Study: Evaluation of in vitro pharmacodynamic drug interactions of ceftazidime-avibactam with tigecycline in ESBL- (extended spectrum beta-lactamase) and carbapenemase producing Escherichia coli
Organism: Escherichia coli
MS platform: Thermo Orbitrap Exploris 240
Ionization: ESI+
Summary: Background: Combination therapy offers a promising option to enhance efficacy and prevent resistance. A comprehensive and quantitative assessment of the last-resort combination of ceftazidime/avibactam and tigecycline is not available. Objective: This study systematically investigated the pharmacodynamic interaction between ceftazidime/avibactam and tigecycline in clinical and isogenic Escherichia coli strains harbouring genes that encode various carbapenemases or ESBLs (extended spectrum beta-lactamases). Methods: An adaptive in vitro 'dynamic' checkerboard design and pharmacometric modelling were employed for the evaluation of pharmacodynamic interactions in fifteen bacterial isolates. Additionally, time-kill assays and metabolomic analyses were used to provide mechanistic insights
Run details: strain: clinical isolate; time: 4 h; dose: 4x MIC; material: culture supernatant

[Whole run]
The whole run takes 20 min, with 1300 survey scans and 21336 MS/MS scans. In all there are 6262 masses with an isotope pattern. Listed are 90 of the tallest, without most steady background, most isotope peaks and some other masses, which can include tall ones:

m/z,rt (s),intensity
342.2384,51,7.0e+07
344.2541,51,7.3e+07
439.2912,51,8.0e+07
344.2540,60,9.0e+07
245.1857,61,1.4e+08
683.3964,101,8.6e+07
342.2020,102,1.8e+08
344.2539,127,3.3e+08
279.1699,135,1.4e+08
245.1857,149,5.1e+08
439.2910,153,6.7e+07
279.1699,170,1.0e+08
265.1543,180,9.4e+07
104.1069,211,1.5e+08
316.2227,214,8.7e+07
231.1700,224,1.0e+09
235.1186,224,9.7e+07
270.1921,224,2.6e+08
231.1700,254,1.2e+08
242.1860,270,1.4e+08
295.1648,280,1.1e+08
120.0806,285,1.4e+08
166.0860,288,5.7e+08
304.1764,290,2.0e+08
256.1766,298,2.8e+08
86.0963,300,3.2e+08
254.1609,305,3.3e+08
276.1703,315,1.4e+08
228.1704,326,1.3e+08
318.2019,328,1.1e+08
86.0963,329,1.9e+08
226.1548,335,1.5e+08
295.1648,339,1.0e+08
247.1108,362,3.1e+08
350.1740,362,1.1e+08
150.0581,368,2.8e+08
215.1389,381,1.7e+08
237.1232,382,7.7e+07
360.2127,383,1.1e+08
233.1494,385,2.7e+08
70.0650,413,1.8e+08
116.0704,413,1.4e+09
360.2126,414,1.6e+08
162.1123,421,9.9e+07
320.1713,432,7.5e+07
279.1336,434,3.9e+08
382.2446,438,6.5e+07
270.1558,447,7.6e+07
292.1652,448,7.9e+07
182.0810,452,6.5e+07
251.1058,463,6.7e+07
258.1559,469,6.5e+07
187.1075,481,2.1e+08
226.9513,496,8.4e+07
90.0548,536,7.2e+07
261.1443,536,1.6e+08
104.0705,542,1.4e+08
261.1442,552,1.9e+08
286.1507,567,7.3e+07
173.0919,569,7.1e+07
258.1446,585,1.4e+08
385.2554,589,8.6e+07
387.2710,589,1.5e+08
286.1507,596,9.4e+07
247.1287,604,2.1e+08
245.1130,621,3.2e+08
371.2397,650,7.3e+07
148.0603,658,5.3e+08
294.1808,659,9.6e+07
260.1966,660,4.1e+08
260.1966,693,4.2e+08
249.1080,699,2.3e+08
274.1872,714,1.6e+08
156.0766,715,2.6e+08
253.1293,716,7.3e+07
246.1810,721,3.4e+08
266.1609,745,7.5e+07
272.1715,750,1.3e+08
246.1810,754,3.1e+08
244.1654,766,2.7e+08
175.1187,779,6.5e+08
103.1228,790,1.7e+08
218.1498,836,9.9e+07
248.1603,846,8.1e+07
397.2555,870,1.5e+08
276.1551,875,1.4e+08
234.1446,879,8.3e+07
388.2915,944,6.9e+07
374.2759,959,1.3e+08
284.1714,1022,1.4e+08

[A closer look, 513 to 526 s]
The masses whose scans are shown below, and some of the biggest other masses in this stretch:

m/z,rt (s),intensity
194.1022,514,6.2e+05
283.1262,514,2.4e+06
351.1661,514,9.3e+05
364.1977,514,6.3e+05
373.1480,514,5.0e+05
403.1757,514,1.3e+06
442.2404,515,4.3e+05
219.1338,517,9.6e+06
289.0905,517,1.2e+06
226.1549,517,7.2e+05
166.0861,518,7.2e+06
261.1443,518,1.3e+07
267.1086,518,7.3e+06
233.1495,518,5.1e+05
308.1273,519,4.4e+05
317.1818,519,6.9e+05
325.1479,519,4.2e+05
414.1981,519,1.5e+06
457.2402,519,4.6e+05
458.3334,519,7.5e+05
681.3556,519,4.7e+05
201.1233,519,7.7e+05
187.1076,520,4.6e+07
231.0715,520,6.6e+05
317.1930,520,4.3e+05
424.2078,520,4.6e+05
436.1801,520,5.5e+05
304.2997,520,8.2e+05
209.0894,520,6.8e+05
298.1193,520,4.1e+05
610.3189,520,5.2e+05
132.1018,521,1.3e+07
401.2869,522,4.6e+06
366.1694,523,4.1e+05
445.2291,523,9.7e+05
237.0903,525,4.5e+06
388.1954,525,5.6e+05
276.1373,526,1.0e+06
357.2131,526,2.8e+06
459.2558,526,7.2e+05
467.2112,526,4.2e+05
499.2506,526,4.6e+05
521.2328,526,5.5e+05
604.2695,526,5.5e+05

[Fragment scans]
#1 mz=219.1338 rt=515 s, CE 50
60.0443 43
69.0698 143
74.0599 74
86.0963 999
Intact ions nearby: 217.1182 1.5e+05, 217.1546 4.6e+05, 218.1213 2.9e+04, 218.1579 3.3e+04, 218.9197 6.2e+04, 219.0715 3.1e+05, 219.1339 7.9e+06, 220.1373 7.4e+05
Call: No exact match. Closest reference: gamma-Glutamyl-2-aminobutyric acid, CCC(NC(=O)CCC(N)C(=O)O)C(=O)O ([M+H]+ 233.1132), shifted by -13.9793 (+H2 -O). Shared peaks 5, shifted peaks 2. Formula C9H18N2O4, [M+H]+. Reads as a carbonyl reduced to CH2. The scaffold is a hypothesis.
Assigned peaks:
- 60.0443 = C2H6NO+
- 69.0698 = C5H9+
- 74.0599 = C3H8NO+
- 86.0963 = C5H12N+

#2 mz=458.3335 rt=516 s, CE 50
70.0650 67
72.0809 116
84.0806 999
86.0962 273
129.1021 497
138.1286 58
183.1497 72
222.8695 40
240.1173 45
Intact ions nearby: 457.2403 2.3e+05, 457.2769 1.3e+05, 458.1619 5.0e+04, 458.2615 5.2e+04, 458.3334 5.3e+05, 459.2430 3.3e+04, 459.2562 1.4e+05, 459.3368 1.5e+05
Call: Ion formula C22H44N5O5+; adduct and structure open. Class: Polypeptides.
Assigned peaks:
- 70.0650 = C4H8N+
- 72.0809 = C4H10N+
- 84.0806 = C5H10N+
- 86.0962 = C5H12N+
- 129.1021 = C6H13N2O+
- 138.1286 = C9H16N+
- 183.1497 = C10H19N2O+

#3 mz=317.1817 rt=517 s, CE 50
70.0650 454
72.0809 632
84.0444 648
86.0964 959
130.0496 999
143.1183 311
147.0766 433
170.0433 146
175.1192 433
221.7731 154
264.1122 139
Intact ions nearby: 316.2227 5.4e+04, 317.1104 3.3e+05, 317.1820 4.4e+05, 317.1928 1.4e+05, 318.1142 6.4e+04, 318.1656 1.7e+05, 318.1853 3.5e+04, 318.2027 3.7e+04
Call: Ion C13H25N4O5+, likely [M+H]+ of C13H24N4O5; structure open.
Candidates for C13H24N4O5 [M+H]+, with the chance of each:
- Gly-Leu-Gln, CC(C)CC(NC(=O)CN)C(=O)NC(CCC(N)=O)C(=O)O, p=16%
- Gly-Ile-Gln, CCC(C)C(NC(=O)CN)C(=O)NC(CCC(N)=O)C(=O)O, p=12%
- something else, p=72%
Assigned peaks:
- 70.0650 = C4H8N+
- 72.0809 = C4H10N+
- 84.0444 = C4H6NO+
- 86.0964 = C5H12N+
- 130.0496 = C5H8NO3+
- 143.1183 = C7H15N2O+
- 147.0766 = C5H11N2O3+
- 170.0433 = C5H6N4O3+•
- 175.1192 = C6H15N4O2+

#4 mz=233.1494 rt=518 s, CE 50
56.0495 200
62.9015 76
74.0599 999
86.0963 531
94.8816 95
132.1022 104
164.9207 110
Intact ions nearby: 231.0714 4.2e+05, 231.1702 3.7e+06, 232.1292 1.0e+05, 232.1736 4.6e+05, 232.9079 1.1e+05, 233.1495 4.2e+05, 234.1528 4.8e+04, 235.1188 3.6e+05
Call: Ion formula C10H21N2O4+; adduct and structure open. Class: Carboxylic acids and derivatives.
Assigned peaks:
- 56.0495 = C3H6N+
- 74.0599 = C3H8NO+
- 86.0963 = C5H12N+
- 132.1022 = C6H14NO2+

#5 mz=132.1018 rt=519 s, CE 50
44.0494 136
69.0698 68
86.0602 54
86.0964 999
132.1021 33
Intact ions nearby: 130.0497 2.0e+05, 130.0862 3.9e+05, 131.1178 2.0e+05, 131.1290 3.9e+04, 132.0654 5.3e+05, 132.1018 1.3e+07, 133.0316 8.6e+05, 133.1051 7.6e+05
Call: Tentative: Leucine (C6H13NO2, [M+H]+), CC(C)CC(N)C(=O)O, or a close isomer. The spectrum does not separate it from Norleucine (CCCCC(N)C(=O)O). (Organic acids and derivatives / Carboxylic acids and derivatives).
Assigned peaks:
- 44.0494 = C2H6N+ (loss of C4H8O2)
- 69.0698 = C5H9+ (loss of CH5NO2)
- 86.0964 = C5H12N+ (loss of CH2O2)
- 132.1021 = precursor

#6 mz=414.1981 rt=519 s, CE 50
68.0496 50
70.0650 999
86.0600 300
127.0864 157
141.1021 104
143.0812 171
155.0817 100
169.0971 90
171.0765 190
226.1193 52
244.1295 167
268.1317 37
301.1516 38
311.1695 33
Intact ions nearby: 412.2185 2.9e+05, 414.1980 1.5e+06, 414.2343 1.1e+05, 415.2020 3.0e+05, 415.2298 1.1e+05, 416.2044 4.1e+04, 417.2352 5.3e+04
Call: Ion C17H28N5O7+, likely [M+H]+ of C17H27N5O7; structure open. Class: Polypeptides.
Assigned peaks:
- 68.0496 = C4H6N+
- 70.0650 = C4H8N+
- 86.0600 = C4H8NO+
- 127.0864 = C6H11N2O+
- 141.1021 = C7H13N2O+
- 143.0812 = C6H11N2O2+
- 155.0817 = C7H11N2O2+
- 169.0971 = C8H13N2O2+
- 171.0765 = C7H11N2O3+
- 226.1193 = C10H16N3O3+
- 244.1295 = C10H18N3O4+

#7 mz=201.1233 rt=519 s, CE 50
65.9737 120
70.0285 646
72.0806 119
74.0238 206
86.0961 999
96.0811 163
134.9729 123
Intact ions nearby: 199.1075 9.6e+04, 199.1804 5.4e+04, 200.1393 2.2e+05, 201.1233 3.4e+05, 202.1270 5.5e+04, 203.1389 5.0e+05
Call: Ion formula C9H17N2O3+; adduct and structure open. Class: Carboxylic acids and derivatives. Possibly formed in the source.
Assigned peaks:
- 70.0285 = C3H4NO+
- 72.0806 = C4H10N+
- 74.0238 = C2H4NO2+
- 86.0961 = C5H12N+
- 96.0811 = C6H10N+

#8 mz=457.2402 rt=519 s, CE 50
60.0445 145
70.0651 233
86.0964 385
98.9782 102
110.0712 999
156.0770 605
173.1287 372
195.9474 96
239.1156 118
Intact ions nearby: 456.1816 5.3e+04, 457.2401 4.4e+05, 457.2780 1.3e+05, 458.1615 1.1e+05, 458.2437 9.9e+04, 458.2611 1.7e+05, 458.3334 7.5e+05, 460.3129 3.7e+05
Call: Ion formula C19H33N6O7+; adduct and structure open. Class: Polypeptides.
Assigned peaks:
- 60.0445 = C2H6NO+
- 70.0651 = C4H8N+
- 86.0964 = C5H12N+
- 110.0712 = C5H8N3+
- 156.0770 = C6H10N3O2+
- 173.1287 = C8H17N2O2+

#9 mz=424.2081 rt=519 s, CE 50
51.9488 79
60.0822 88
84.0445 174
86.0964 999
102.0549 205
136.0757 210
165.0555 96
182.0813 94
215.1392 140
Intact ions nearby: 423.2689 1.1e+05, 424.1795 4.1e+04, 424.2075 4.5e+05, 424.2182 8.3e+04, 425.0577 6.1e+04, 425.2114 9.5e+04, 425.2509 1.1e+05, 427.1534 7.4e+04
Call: Ion C20H30N3O7+, likely [M+H]+ of C20H29N3O7; structure open. Class: Polypeptides.
Candidates for C20H29N3O7 [M+H]+, with the chance of each:
- Ile-Glu-Tyr, CCC(C)C(N)C(=O)NC(CCC(=O)O)C(=O)NC(Cc1ccc(O)cc1)C(=O)O, p=53%
- Leu-Glu-Tyr, CC(C)CC(N)C(=O)NC(CCC(=O)O)C(=O)NC(Cc1ccc(O)cc1)C(=O)O, p=5%
- something else, p=42%
Assigned peaks:
- 84.0445 = C4H6NO+
- 86.0964 = C5H12N+
- 102.0549 = C4H8NO2+
- 136.0757 = C8H10NO+
- 165.0555 = C9H9O3+
- 182.0813 = C9H12NO3+
- 215.1392 = C10H19N2O3+

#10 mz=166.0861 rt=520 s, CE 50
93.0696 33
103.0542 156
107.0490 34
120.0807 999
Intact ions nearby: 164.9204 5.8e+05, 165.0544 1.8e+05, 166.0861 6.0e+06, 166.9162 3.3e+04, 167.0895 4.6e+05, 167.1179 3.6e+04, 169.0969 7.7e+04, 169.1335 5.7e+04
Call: [M+H]+ of Phenylalanine (C9H11NO2); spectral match. NC(Cc1ccccc1)C(=O)O. (Carboxylic acids and derivatives).
Assigned peaks:
- 93.0696 = C7H9+ (loss of C2H3NO2)
- 103.0542 = C8H7+ (loss of CH5NO2)
- 107.0490 = C7H7O+ (loss of C2H5NO)
- 120.0807 = C8H10N+ (loss of CH2O2)

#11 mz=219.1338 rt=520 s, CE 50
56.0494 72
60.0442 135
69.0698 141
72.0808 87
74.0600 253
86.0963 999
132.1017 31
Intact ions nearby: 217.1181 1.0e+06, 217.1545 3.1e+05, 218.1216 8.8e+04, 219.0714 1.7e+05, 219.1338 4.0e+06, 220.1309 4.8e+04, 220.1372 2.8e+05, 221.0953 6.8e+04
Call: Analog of gamma-Glutamyl-2-aminobutyric acid (CCC(NC(=O)CCC(N)C(=O)O)C(=O)O); mass difference -13.9793, +H2 -O. (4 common, 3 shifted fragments) Ion C9H19N2O4+, neutral C9H18N2O4. Suggests a carbonyl reduced to CH2. The scaffold is a hypothesis.
Assigned peaks:
- 56.0494 = C3H6N+
- 60.0442 = C2H6NO+
- 69.0698 = C5H9+
- 72.0808 = C4H10N+
- 74.0600 = C3H8NO+
- 86.0963 = C5H12N+

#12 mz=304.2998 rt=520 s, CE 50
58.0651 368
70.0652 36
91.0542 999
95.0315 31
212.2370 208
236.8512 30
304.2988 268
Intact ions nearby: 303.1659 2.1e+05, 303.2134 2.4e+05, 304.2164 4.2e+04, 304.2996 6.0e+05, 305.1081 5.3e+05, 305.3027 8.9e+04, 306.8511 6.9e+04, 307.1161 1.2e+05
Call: Ion formula C21H38N+; adduct and structure open. Class: Benzene and substituted derivatives.
Assigned peaks:
- 58.0651 = C3H8N+
- 91.0542 = C7H7+
- 212.2370 = C14H30N+ (loss of C7H8)
- 304.2988 = precursor

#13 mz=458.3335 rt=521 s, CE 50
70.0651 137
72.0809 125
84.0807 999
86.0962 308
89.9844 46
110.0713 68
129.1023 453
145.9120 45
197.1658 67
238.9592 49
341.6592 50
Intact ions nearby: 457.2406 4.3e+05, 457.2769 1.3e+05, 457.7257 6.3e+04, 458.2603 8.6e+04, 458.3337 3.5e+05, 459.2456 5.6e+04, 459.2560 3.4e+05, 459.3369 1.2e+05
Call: Ion C22H44N5O5+, likely [M+H]+ of C22H43N5O5; structure open.
Assigned peaks:
- 70.0651 = C4H8N+
- 72.0809 = C4H10N+
- 84.0807 = C5H10N+
- 86.0962 = C5H12N+
- 110.0713 = C5H8N3+
- 129.1023 = C6H13N2O+

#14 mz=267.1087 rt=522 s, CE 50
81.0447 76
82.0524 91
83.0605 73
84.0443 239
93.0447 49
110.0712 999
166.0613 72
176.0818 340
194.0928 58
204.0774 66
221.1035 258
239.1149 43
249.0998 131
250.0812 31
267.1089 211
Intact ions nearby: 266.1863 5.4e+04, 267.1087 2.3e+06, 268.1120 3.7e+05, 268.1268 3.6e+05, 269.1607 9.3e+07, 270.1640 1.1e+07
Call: Ion formula C11H15N4O4+; adduct and structure open. Class: Carboxylic acids and derivatives.
Assigned peaks:
- 81.0447 = C4H5N2+
- 83.0605 = C4H7N2+
- 84.0443 = C4H6NO+
- 93.0447 = C5H5N2+
- 110.0712 = C5H8N3+
- 166.0613 = C7H8N3O2+
- 176.0818 = C9H10N3O+ (loss of C2H5NO3)
- 194.0928 = C9H12N3O2+ (loss of C2H3NO2)
- 204.0774 = C10H10N3O2+ (loss of CH5NO2)
- 221.1035 = C10H13N4O2+ (loss of CH2O2)
- 267.1089 = precursor

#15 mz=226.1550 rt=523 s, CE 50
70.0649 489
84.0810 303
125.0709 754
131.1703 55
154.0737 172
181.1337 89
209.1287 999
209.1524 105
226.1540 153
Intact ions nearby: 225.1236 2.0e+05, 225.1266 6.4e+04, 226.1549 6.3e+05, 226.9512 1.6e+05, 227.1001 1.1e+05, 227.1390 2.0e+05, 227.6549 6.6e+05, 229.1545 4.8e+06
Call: Ion C11H20N3O2+, likely [M+H]+ of C11H19N3O2; structure open. Class: Carboxylic acids and derivatives.
Assigned peaks:
- 70.0649 = C4H8N+
- 84.0810 = C5H10N+
- 125.0709 = C6H9N2O+
- 154.0737 = C7H10N2O2+•
- 181.1337 = C10H17N2O+ (loss of CH3NO)
- 209.1287 = C11H17N2O2+ (loss of NH3)
- 209.1524 = C11H19N3O+•
- 226.1540 = precursor

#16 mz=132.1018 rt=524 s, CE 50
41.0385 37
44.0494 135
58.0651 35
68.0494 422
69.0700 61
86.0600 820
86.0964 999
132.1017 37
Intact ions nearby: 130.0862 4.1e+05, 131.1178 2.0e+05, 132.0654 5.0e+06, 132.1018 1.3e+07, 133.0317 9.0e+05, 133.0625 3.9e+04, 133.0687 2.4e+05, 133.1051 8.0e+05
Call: Ion formula C6H14NO2+; adduct and structure open. Class: Carboxylic acids and derivatives. Possibly formed in the source.
Assigned peaks:
- 44.0494 = C2H6N+ (loss of C4H8O2)
- 68.0494 = C4H6N+
- 69.0700 = C5H9+ (loss of CH5NO2)
- 86.0600 = C4H8NO+ (loss of C2H6O)
- 86.0964 = C5H12N+ (loss of CH2O2)
- 132.1017 = precursor

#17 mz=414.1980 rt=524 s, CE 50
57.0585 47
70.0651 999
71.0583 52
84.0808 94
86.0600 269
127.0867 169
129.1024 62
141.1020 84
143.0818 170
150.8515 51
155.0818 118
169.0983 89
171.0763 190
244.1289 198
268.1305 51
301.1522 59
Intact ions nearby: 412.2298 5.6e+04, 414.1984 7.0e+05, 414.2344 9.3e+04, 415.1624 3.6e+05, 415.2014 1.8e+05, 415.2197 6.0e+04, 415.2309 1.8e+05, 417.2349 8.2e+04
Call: Ion C17H28N5O7+, likely [M+H]+ of C17H27N5O7; structure open. Class: Polypeptides.
Assigned peaks:
- 70.0651 = C4H8N+
- 84.0808 = C5H10N+
- 86.0600 = C4H8NO+
- 127.0867 = C6H11N2O+
- 129.1024 = C6H13N2O+
- 141.1020 = C7H13N2O+
- 143.0818 = C6H11N2O2+
- 155.0818 = C7H11N2O2+
- 171.0763 = C7H11N2O3+
- 244.1289 = C10H18N3O4+

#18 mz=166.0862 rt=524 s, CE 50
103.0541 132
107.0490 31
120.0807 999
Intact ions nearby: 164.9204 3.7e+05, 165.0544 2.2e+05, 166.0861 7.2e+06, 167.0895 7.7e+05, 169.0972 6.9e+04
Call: [M+H]+, C9H11NO2, NC(Cc1ccccc1)C(=O)O, Phenylalanine [level 2]. Compound class: Carboxylic acids and derivatives.
Assigned peaks:
- 103.0541 = C8H7+ (loss of CH5NO2)
- 107.0490 = C7H7O+ (loss of C2H5NO)
- 120.0807 = C8H10N+ (loss of CH2O2)

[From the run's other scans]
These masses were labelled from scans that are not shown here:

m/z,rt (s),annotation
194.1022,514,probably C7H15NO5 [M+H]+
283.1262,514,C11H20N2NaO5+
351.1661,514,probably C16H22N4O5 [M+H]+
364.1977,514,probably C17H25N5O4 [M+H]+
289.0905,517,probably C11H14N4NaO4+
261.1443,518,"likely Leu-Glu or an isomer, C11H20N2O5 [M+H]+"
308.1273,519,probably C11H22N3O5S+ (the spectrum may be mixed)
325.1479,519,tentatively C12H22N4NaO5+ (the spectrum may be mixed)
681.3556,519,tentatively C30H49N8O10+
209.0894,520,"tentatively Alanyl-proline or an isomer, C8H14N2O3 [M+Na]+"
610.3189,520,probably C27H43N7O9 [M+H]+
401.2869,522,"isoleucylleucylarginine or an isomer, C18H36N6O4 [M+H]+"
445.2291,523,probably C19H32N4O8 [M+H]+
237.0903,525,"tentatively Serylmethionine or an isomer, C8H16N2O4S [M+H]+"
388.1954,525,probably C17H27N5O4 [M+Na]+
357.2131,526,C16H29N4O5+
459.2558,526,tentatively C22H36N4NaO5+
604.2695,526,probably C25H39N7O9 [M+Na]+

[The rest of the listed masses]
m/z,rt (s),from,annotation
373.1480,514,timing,probably [M+Na]+ of the molecule that gives 351.1661 (C16H22N4O5)
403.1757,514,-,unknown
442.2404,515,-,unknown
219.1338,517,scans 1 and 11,probably C9H18N2O4 [M+H]+
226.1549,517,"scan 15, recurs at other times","probably C11H19N3O2 [M+H]+ (perhaps background, or a peak's tail)"
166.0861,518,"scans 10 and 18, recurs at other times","putatively Phenylalanine, C9H11NO2 [M+H]+ (perhaps background, or a peak's tail)"
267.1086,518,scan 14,C11H15N4O4+
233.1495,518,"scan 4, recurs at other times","C10H21N2O4+ (perhaps background, or a peak's tail)"
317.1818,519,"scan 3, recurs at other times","probably C13H24N4O5 [M+H]+ (perhaps background, or a peak's tail)"
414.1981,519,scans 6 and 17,probably C17H27N5O7 [M+H]+
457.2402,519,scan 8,C19H33N6O7+
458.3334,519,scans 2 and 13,probably C22H43N5O5 [M+H]+
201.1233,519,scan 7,C9H17N2O3+
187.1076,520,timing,probably [M+H]+ of the molecule that gives 209.0894 (tentatively Alanyl-proline or an isomer)
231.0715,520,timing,probably [M+2Na-H]+ of the molecule that gives 209.0894 (tentatively Alanyl-proline or an isomer)
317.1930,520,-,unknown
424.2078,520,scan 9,probably C20H29N3O7 [M+H]+
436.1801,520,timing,probably [M+Na]+ of the molecule that gives 414.1981 (C17H27N5O7)
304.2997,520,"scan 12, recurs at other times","C21H38N+ (perhaps background, or a peak's tail)"
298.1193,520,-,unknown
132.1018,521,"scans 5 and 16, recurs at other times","tentatively Leucine or an isomer, C6H13NO2 [M+H]+ (perhaps background, or a peak's tail)"
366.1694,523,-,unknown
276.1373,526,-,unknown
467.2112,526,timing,probably [M+Na]+ of the molecule that gives 445.2291 (C19H32N4O8)
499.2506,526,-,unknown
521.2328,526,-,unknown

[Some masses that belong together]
- At 514 s, 2 masses probably come from one molecule, C16H22N4O5: 351.1661 [M+H]+ and 373.1480 [M+Na]+.
- At 519 s, 2 masses probably come from one molecule, C17H27N5O7: 414.1981 [M+H]+ and 436.1801 [M+Na]+.
- At 520 s, 3 masses probably come from one molecule, tentatively Alanyl-proline or an isomer (C8H14N2O3): 209.0894 [M+Na]+, 187.1076 [M+H]+ and 231.0715 [M+2Na-H]+.
- At 523 s, 2 masses probably come from one molecule, C19H32N4O8: 445.2291 [M+H]+ and 467.2112 [M+Na]+.